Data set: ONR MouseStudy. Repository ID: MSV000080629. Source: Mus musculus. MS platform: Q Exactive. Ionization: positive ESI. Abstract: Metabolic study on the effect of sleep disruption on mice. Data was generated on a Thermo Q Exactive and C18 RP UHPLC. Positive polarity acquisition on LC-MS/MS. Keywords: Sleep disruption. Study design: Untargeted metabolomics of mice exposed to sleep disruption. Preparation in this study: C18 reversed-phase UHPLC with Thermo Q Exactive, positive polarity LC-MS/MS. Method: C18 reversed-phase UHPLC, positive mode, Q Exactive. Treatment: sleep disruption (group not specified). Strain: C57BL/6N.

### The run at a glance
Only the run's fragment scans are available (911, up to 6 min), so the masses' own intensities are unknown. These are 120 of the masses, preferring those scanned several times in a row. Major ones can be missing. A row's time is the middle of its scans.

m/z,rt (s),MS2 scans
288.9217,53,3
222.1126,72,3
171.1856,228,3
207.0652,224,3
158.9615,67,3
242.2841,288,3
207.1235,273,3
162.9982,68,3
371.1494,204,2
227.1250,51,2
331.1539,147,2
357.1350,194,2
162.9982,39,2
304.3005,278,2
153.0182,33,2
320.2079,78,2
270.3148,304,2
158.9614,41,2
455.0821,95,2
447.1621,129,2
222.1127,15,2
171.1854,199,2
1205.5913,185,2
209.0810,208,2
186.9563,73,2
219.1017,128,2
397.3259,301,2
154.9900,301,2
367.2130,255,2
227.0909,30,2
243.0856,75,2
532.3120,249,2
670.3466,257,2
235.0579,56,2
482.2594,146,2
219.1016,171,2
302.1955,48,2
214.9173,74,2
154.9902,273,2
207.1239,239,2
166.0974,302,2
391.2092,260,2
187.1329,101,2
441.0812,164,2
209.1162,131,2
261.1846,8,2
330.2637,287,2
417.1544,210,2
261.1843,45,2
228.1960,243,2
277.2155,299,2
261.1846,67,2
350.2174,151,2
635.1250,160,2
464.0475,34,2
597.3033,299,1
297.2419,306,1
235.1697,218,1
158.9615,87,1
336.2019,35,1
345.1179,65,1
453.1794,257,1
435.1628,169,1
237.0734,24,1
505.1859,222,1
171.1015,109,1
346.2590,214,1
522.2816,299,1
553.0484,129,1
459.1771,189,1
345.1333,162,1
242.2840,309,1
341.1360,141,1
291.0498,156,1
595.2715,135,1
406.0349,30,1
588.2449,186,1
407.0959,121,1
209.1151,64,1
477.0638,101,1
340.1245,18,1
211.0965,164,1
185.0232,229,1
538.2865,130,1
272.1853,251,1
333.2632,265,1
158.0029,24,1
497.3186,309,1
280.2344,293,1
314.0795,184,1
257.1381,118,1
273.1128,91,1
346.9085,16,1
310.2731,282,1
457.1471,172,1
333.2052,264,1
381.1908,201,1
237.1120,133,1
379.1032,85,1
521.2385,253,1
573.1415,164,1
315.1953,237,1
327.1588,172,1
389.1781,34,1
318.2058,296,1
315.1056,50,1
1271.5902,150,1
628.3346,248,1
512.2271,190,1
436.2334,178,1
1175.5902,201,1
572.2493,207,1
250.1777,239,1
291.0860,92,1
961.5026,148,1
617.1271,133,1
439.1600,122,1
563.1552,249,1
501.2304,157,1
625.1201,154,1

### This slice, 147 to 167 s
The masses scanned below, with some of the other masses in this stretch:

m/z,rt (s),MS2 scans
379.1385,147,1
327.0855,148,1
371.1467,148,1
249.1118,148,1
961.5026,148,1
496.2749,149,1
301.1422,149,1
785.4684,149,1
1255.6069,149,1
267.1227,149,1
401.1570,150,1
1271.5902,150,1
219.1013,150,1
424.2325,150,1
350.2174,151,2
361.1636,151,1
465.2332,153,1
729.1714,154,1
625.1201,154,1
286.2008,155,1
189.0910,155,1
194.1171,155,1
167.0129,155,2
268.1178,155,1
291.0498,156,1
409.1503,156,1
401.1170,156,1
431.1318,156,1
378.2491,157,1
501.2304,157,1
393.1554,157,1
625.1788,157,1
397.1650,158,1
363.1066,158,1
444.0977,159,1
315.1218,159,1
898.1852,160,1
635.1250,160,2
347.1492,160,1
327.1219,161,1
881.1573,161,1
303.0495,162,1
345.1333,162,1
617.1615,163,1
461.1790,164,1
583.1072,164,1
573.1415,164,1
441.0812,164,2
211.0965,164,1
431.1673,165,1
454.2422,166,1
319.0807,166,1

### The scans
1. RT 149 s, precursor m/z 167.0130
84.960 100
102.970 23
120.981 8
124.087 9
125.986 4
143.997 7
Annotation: Likely inorganic or metal-containing ion.

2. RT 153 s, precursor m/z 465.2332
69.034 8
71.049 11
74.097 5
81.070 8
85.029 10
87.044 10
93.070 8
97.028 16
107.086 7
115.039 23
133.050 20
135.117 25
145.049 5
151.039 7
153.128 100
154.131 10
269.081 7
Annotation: The ion is C21H37O11+.
Peak assignments: m/z 69.034 C4H5O+; m/z 71.049 C4H7O+; m/z 81.070 C6H9+; m/z 85.029 C4H5O2+; m/z 87.044 C4H7O2+; m/z 93.070 C7H9+; m/z 97.028 C5H5O2+; m/z 107.086 C8H11+; m/z 115.039 C5H7O3+; m/z 133.050 C5H9O4+; m/z 135.117 C10H15+; m/z 145.049 C6H9O4+; m/z 151.039 C8H7O3+; m/z 153.128 C10H17O+

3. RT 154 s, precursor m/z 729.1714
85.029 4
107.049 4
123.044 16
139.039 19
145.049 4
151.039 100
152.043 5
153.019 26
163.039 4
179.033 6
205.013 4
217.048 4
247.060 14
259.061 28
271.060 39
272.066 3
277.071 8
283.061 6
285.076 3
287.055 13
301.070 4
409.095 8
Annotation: Ranked ion formulas (unconfirmed): C19H41N2O25S+ 0.87. Assuming C19H41N2O25S+: peaks explained: 409.095 C10H21N2O15+, 217.048 C4H13N2O6S+, 179.033 C9H7O4+, 163.039 C9H7O3+, 153.019 C7H5O4+, 151.039 C8H7O3+, 139.039 C7H7O3+, 123.044 C7H7O2+.

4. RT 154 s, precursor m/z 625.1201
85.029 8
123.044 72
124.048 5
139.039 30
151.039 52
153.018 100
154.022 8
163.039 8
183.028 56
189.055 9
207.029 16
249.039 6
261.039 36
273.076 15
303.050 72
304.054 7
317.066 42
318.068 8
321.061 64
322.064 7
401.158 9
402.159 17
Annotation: Ranked ion formulas (unconfirmed): C18H29N2O22+ 0.16. By mass alone: 85.029 C4H5O2+.

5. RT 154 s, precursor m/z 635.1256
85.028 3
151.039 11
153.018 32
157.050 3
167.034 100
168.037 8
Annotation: The ion is C28H27O17+.
Peak assignments: m/z 151.039 C8H7O3+; m/z 153.018 C7H5O4+; m/z 167.034 C8H7O4+

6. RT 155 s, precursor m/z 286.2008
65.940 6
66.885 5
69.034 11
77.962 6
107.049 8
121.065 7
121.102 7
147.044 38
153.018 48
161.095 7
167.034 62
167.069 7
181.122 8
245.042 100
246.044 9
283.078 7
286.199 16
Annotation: By mass alone: 121.102 C9H13+, 69.034 C4H5O+.

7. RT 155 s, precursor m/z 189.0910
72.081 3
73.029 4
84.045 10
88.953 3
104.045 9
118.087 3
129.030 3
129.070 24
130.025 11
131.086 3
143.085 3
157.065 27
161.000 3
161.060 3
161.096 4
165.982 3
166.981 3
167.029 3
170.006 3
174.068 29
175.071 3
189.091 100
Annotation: The ion is C12H13O2+.
Peak assignments: m/z 73.029 C3H5O2+; m/z 129.070 C10H9+ (loss of C2H4O2); m/z 131.086 C10H11+ (loss of C2H2O2); m/z 143.085 C11H11+ (loss of CH2O2); m/z 157.065 C11H9O+ (loss of CH4O); m/z 161.060 C10H9O2+ (loss of C2H4); m/z 161.096 C11H13O+ (loss of CO); m/z 174.068 C11H10O2+•; m/z 189.091 C12H13O2+ precursor

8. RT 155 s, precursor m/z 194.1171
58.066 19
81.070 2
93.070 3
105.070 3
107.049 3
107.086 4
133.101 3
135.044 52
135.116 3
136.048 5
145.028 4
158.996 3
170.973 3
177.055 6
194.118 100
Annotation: The ion is C11H16NO2+.
Peak assignments: m/z 58.066 C3H8N+; m/z 81.070 C6H9+; m/z 93.070 C7H9+; m/z 105.070 C8H9+ (loss of C3H7NO2); m/z 107.049 C7H7O+ (loss of C4H9NO); m/z 107.086 C8H11+ (loss of C3H5NO2); m/z 133.101 C10H13+ (loss of CH3NO2); m/z 135.044 C8H7O2+ (loss of C3H9N); m/z 135.116 C10H15+ (loss of CHNO2); m/z 194.118 C11H16NO2+ precursor
Possible structures for C11H16NO2 [M]+ (probability): 15% (4-carboxyphenyl)methyl-trimethylazanium, C[N+](C)(C)Cc1ccc(C(=O)O)cc1; 85% other

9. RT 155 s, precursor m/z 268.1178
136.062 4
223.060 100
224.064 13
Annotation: Best ion formula, uncertain: C13H18NO5+.
Peak assignments: m/z 223.060 C11H11O5+ (loss of C2H7N)

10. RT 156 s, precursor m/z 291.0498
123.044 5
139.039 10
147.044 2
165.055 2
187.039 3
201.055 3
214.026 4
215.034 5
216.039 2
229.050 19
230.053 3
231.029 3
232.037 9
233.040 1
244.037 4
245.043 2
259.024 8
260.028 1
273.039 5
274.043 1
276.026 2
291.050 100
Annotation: Ion C14H11O7+, likely [M+H]+ of C14H10O7; structure open.
Peak assignments: m/z 123.044 C7H7O2+; m/z 139.039 C7H7O3+; m/z 147.044 C9H7O2+; m/z 187.039 C11H7O3+; m/z 201.055 C12H9O3+ (loss of C2H2O4); m/z 215.034 C12H7O4+ (loss of C2H4O3); m/z 229.050 C13H9O4+ (loss of CH2O3); m/z 231.029 C12H7O5+ (loss of C2H4O2); m/z 232.037 C12H8O5+•; m/z 244.037 C13H8O5+•; m/z 259.024 C13H7O6+ (loss of CH4O); m/z 273.039 C14H9O6+ (loss of H2O); m/z 291.050 C14H11O7+ precursor

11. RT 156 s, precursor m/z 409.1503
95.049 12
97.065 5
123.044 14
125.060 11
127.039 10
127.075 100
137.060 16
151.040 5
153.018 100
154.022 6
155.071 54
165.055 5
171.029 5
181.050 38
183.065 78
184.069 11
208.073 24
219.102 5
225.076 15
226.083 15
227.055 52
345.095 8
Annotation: Ion C20H25O9+, likely [M+H]+ of C20H24O9; structure open.
Peak assignments: m/z 95.049 C6H7O+; m/z 97.065 C6H9O+; m/z 123.044 C7H7O2+; m/z 125.060 C7H9O2+; m/z 127.039 C6H7O3+; m/z 127.075 C7H11O2+; m/z 137.060 C8H9O2+; m/z 151.040 C8H7O3+; m/z 153.018 C7H5O4+; m/z 155.071 C8H11O3+; m/z 165.055 C9H9O3+; m/z 171.029 C7H7O5+; m/z 181.050 C9H9O4+; m/z 183.065 C9H11O4+; m/z 208.073 C11H12O4+•; m/z 219.102 C13H15O3+; m/z 225.076 C11H13O5+; m/z 226.083 C11H14O5+•; m/z 227.055 C10H11O6+; m/z 345.095 C18H17O7+
Possible structures for C20H24O9 [M+H]+ (probability): 11% COc1cc(C(=O)C(CO)Oc2c(OC)cc(CO)cc2OC)cc(OC)c1O (in silico); 89% other

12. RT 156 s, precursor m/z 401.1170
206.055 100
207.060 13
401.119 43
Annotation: Ion C19H22NaO8+, likely [M+Na]+ of C19H22O8; structure open.
Peak assignments: m/z 206.055 C9H11NaO4+•; m/z 401.119 C19H22NaO8+ precursor
Possible structures for C19H22O8 [M+Na]+ (probability): 6% COc1cc(CO)cc(OC)c1OC(CO)C(O)c1ccc2c(c1)OCO2 (in silico); 5% COc1cc(C(=O)C(CO)Oc2c(OC)cc(CO)cc2OC)ccc1O (in silico); 89% other

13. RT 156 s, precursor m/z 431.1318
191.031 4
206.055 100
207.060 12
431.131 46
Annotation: Appears at about the same time as scan 11, and the two masses fit one molecule, C20H24O9, as [M+H]+ there and [M+Na]+ here. The ion is then C20H24NaO9+.
Peak assignments: m/z 191.031 C8H8NaO4+; m/z 206.055 C9H11NaO4+•; m/z 431.131 C20H24NaO9+ precursor
Possible structures for C20H24O9 [M+Na]+ (probability): 14% COc1cc(C(=O)C(CO)Oc2c(OC)cc(CO)cc2OC)cc(OC)c1O (in silico); 86% other

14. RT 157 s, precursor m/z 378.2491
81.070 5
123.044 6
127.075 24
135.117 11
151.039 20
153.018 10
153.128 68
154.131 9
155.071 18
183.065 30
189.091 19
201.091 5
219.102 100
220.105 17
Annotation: Ranked ion formulas (unconfirmed): C18H36NO7+ 0.26. By mass alone: 155.071 C8H11O3+, 135.117 C10H15+.

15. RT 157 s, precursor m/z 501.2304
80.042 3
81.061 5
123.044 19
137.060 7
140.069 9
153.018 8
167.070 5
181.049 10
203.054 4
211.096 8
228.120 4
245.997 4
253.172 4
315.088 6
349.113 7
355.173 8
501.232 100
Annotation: Mass differences fit C6H10O4 to 355.173. By mass alone: 123.044 C7H7O2+.

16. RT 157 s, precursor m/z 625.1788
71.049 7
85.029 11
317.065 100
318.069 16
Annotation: Putatively isorhamnetin-3-O-rutinoside (C28H32O16, [M+H]+): COc1cc(-c2oc3cc(O)cc(O)c3c(=O)c2OC2OC(COC3OC(C)C(O)C(O)C3O)C(O)C(O)C2O)ccc1O A positional isomer or stereoisomer could give the same spectrum. (Phenylpropanoids and polyketides > Flavonoids).
Peak assignments: m/z 71.049 C4H7O+; m/z 85.029 C4H5O2+; m/z 317.065 C16H13O7+

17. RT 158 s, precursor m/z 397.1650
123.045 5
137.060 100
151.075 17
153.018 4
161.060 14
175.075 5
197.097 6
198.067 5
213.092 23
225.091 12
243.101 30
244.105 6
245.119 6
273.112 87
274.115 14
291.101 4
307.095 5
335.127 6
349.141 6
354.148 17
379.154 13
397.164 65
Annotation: The ion is C23H25O6+.
Peak assignments: m/z 123.045 C7H7O2+; m/z 137.060 C8H9O2+; m/z 151.075 C9H11O2+; m/z 153.018 C7H5O4+; m/z 161.060 C10H9O2+; m/z 175.075 C11H11O2+; m/z 197.097 C14H13O+; m/z 213.092 C14H13O2+; m/z 225.091 C15H13O2+; m/z 243.101 C15H15O3+; m/z 273.112 C16H17O4+; m/z 291.101 C19H15O3+; m/z 307.095 C19H15O4+ (loss of C4H10O2); m/z 335.127 C21H19O4+ (loss of C2H6O2); m/z 354.148 C21H22O5+•; m/z 379.154 C23H23O5+ (loss of H2O); m/z 397.164 C23H25O6+ precursor

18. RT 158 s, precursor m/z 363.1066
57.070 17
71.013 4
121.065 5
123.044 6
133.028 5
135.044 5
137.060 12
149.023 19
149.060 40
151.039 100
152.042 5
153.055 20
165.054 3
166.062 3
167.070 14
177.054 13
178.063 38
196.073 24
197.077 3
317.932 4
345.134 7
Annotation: Ion C18H19O8+, likely [M+H]+ of C18H18O8; structure open.
Peak assignments: m/z 57.070 C4H9+; m/z 121.065 C8H9O+; m/z 123.044 C7H7O2+; m/z 133.028 C8H5O2+; m/z 135.044 C8H7O2+; m/z 137.060 C8H9O2+; m/z 149.023 C8H5O3+; m/z 149.060 C9H9O2+; m/z 151.039 C8H7O3+; m/z 153.055 C8H9O3+; m/z 167.070 C9H11O3+; m/z 177.054 C10H9O3+; m/z 178.063 C10H10O3+•; m/z 196.073 C10H12O4+•
Possible structures for C18H18O8 [M+H]+ (probability): 21% COc1cc(C(=O)C(CO)Oc2ccc(C(=O)O)cc2OC)ccc1O (in silico); 79% other

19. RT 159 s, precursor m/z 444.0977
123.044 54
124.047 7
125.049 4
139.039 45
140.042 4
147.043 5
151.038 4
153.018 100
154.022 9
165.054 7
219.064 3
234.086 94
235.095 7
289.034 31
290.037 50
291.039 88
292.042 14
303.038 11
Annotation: No annotation.

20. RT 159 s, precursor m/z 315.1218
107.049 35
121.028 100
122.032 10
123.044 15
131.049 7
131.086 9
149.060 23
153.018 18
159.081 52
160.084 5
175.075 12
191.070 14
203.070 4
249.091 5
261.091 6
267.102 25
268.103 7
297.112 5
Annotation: The ion is C18H19O5+.
Peak assignments: m/z 107.049 C7H7O+; m/z 121.028 C7H5O2+; m/z 123.044 C7H7O2+; m/z 131.049 C9H7O+; m/z 131.086 C10H11+; m/z 149.060 C9H9O2+; m/z 153.018 C7H5O4+; m/z 159.081 C11H11O+; m/z 175.075 C11H11O2+; m/z 191.070 C11H11O3+; m/z 203.070 C12H11O3+; m/z 249.091 C17H13O2+; m/z 261.091 C18H13O2+ (loss of 3 H2O); m/z 267.102 C17H15O3+ (loss of CH4O2); m/z 297.112 C18H17O4+ (loss of H2O)

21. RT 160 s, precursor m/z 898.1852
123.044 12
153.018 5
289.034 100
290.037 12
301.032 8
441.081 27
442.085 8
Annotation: Ion C44H36NO20+, likely [2M+NH4]+ of C22H16O10; structure open. Likely class: Flavonoids. This ion alone may not settle the call.
Peak assignments: m/z 123.044 C7H7O2+; m/z 153.018 C7H5O4+; m/z 289.034 C14H9O7+; m/z 441.081 C22H17O10+

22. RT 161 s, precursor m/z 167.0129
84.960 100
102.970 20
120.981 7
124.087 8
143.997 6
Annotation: Likely inorganic or metal-containing ion.

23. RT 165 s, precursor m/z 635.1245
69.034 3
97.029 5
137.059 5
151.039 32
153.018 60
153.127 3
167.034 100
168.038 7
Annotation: The ion is C28H27O17+.
Peak assignments: m/z 97.029 C5H5O2+; m/z 137.059 C8H9O2+; m/z 151.039 C8H7O3+; m/z 153.018 C7H5O4+; m/z 167.034 C8H7O4+

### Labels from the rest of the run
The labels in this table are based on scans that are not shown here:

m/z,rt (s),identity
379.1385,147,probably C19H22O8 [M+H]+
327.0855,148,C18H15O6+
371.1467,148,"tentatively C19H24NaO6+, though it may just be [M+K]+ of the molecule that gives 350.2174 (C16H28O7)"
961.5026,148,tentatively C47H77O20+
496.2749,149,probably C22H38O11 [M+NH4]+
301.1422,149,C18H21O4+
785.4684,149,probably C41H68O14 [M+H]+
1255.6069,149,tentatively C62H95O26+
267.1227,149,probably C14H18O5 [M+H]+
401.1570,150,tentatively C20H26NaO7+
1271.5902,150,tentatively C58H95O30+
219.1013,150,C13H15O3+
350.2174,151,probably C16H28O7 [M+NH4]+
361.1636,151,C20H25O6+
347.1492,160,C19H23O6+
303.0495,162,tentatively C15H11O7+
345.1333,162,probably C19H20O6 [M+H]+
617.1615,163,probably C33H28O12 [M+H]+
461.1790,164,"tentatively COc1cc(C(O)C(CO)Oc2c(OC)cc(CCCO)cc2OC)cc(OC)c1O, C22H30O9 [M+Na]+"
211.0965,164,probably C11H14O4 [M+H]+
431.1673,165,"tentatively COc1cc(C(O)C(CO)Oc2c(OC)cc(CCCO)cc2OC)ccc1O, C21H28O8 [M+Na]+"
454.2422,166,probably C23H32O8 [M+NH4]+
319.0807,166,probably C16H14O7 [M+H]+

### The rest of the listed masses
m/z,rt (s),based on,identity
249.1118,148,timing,probably [M+H-H2O]+ of the molecule that gives 267.1227 (C14H18O5)
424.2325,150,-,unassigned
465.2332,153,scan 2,C21H37O11+
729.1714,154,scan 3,unassigned
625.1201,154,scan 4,unassigned
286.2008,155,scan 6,unassigned
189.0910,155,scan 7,C12H13O2+
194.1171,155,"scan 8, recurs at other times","C11H16NO2+ (perhaps background, or a peak's tail)"
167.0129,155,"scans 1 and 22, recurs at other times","probably an inorganic or metal-containing ion (perhaps background, or a peak's tail)"
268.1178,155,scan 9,tentatively C13H18NO5+
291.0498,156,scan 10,probably C14H10O7 [M+H]+
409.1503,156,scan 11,probably C20H24O9 [M+H]+
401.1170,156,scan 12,probably C19H22O8 [M+Na]+
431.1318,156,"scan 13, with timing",probably [M+Na]+ of the molecule that gives 409.1503 (C20H24O9)
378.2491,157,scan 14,unassigned
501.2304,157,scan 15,unassigned
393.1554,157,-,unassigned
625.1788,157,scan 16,"putatively isorhamnetin-3-O-rutinoside or an isomer, C28H32O16 [M+H]+"
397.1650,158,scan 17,C23H25O6+
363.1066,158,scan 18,probably C18H18O8 [M+H]+
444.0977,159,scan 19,unassigned
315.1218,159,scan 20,C18H19O5+
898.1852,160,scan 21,probably C22H16O10 [2M+NH4]+
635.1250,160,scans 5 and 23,C28H27O17+
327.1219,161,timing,probably [M+H-H2O]+ of the molecule that gives 345.1333 (C19H20O6)
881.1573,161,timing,probably [2M+H]+ of the molecule that gives 898.1852 (C22H16O10)
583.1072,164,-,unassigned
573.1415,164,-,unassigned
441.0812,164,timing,probably [M+H]+ of the molecule that gives 898.1852 (C22H16O10)

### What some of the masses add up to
- At 149 s, 2 masses probably come from one molecule, C14H18O5: 267.1227 [M+H]+ and 249.1118 [M+H-H2O]+.
- At 156 s, 2 masses probably come from one molecule, C20H24O9: 409.1503 [M+H]+ and 431.1318 [M+Na]+.
- At 160 s, 3 masses probably come from one molecule, C22H16O10: 898.1852 [2M+NH4]+, 441.0812 [M+H]+ and 881.1573 [2M+H]+.
- At 162 s, 2 masses probably come from one molecule, C19H20O6: 345.1333 [M+H]+ and 327.1219 [M+H-H2O]+.